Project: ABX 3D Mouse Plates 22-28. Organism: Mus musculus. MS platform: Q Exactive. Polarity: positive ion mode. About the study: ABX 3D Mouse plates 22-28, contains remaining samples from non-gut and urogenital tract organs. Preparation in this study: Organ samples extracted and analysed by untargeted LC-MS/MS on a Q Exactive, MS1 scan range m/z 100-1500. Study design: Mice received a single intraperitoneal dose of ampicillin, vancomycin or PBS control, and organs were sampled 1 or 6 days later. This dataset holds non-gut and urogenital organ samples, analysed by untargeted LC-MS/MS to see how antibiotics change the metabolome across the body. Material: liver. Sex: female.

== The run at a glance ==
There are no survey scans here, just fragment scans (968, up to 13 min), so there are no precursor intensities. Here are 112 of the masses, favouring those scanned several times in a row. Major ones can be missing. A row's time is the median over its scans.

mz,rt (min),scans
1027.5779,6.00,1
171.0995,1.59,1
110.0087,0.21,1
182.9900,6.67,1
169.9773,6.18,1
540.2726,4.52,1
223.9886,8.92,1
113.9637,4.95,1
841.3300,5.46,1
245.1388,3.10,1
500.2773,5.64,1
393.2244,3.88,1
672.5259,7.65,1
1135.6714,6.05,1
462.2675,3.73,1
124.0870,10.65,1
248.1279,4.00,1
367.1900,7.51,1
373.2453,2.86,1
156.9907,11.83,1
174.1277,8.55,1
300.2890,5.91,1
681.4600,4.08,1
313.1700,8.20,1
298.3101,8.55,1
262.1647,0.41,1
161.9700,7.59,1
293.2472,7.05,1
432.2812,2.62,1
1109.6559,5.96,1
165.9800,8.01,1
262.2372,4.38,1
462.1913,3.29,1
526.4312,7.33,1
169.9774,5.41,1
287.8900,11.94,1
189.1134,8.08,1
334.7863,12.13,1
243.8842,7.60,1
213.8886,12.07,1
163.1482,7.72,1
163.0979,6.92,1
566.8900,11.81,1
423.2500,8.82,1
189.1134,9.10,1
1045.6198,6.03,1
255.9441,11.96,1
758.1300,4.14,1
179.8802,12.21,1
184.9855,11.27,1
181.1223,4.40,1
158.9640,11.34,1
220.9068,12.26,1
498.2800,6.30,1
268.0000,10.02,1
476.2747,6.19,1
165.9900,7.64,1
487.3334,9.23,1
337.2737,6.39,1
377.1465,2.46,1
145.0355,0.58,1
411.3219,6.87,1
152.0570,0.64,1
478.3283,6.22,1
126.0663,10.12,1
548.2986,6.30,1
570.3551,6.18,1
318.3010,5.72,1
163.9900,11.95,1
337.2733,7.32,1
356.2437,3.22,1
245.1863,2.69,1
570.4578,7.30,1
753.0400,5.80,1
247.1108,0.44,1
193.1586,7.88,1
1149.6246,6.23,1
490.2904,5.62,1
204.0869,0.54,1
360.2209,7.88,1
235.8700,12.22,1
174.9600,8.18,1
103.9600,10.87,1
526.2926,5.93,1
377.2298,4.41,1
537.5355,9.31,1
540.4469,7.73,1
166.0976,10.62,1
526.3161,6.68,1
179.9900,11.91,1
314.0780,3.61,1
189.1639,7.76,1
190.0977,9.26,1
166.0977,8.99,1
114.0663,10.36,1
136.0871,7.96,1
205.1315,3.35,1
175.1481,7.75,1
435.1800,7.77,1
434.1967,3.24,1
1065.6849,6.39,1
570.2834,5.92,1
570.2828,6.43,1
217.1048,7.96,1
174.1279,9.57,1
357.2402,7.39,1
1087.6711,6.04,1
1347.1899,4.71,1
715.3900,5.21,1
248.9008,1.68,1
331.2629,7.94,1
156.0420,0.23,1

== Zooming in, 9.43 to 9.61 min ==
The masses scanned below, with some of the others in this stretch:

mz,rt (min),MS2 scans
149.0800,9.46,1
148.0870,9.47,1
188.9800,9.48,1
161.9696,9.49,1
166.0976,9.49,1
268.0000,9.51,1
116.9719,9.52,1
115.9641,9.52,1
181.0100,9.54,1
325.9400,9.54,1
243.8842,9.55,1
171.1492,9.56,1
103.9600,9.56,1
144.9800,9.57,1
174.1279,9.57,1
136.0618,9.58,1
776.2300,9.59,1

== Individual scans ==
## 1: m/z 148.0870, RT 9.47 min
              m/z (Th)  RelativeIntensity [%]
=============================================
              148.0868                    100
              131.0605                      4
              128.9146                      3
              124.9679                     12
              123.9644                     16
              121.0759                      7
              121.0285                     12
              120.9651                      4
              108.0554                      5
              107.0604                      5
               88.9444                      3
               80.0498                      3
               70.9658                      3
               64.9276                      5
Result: Best ion formula, uncertain: C8H10N3+.

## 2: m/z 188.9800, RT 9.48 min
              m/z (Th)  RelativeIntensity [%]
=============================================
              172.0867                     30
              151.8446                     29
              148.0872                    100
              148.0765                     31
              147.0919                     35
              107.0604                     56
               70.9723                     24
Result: Reads as inorganic or metal-containing ion. A better scan would help confirm this.

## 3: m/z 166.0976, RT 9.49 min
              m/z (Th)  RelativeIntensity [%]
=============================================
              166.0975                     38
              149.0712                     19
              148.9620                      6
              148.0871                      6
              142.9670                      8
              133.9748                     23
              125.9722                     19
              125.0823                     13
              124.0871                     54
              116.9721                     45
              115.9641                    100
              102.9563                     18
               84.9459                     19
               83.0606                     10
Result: The ion is C8H12N3O+. A better scan would help confirm this. Some main peaks are unassigned, so the spectrum may be mixed.

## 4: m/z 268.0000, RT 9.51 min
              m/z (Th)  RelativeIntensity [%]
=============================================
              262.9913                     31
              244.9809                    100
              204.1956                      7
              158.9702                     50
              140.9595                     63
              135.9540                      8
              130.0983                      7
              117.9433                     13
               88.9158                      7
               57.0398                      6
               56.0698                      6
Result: Reads as inorganic or metal-containing ion.

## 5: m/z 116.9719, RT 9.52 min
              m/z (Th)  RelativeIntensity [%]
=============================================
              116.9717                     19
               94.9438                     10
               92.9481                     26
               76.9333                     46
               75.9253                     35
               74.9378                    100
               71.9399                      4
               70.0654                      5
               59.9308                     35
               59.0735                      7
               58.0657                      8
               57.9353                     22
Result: Reads as inorganic or metal-containing ion.

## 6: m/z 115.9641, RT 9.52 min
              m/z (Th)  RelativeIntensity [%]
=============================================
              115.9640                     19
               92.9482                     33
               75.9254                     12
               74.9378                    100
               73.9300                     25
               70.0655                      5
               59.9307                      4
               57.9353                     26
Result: Reads as inorganic or metal-containing ion.

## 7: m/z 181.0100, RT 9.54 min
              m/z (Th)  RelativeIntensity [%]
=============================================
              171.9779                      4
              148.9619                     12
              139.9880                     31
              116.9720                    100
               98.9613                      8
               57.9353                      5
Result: Reads as inorganic or metal-containing ion.

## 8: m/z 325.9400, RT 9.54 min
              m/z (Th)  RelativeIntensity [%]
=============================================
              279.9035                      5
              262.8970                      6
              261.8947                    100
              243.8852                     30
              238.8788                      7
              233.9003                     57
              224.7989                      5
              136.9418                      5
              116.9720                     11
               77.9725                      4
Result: Reads as inorganic or metal-containing ion.

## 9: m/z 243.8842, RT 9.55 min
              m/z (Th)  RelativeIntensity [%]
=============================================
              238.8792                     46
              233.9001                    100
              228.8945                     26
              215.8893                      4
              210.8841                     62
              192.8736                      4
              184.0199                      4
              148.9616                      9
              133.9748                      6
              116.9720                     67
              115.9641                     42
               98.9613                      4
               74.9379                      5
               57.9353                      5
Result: Reads as inorganic or metal-containing ion.

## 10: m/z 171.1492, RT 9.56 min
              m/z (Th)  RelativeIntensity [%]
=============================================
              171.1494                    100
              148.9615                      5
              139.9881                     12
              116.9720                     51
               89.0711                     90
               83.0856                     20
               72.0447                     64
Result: [M+H]+ of C9H18N2O; best candidate, uncertain: 3-Cyclohexyl-1,1-dimethylurea, CN(C)C(=O)NC1CCCCC1.
Peak formulas, by exact mass:
m/z 171.1494 C9H19N2O+ (precursor)
m/z 89.0711 C3H9N2O+
m/z 83.0856 C6H11+
m/z 72.0447 C3H6NO+
Candidates for C9H18N2O [M+H]+, with the chance of each:
3-Cyclohexyl-1,1-dimethylurea, CN(C)C(=O)NC1CCCCC1, p=0.57
none of these, p=0.43

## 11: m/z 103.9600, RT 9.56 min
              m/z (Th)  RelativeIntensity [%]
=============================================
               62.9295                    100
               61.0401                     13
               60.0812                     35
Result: Reads as inorganic or metal-containing ion. A better scan would help confirm this.

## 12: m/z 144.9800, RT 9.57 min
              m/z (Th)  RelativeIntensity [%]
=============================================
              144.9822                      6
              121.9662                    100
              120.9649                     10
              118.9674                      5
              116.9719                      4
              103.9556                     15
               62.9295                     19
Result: Reads as inorganic or metal-containing ion.

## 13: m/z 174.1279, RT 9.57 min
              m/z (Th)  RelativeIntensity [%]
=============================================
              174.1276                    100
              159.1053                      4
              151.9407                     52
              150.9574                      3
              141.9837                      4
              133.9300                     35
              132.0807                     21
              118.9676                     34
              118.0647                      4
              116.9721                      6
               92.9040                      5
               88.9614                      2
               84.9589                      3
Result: The ion is C12H16N+. A better scan would help confirm this.

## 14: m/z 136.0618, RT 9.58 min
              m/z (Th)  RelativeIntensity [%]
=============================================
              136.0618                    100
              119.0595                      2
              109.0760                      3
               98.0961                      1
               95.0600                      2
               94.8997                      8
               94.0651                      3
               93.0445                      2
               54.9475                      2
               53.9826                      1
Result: Best ion formula, uncertain: C5H6N5+.

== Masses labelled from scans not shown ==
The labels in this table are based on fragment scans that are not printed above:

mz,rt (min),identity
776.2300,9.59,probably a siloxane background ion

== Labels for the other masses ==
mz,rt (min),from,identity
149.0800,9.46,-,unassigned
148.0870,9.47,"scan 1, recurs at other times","tentatively C8H10N3+ (perhaps background, or a peak's tail)"
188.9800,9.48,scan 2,probably an inorganic or metal-containing ion
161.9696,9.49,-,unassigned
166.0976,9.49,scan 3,probably C8H12N3O+ (the spectrum may be mixed)
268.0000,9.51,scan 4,probably an inorganic or metal-containing ion
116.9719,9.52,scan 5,probably an inorganic or metal-containing ion
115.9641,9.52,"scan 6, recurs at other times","probably an inorganic or metal-containing ion (perhaps background, or a peak's tail)"
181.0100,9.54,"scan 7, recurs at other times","probably an inorganic or metal-containing ion (perhaps background, or a peak's tail)"
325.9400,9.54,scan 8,probably an inorganic or metal-containing ion
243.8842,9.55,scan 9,probably an inorganic or metal-containing ion
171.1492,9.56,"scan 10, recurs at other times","tentatively 3-Cyclohexyl-1,1-dimethylurea, C9H18N2O [M+H]+ (perhaps background, or a peak's tail)"
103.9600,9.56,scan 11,probably an inorganic or metal-containing ion
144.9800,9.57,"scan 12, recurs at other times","probably an inorganic or metal-containing ion (perhaps background, or a peak's tail)"
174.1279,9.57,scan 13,probably C12H16N+
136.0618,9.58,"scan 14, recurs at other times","tentatively C5H6N5+ (perhaps background, or a peak's tail)"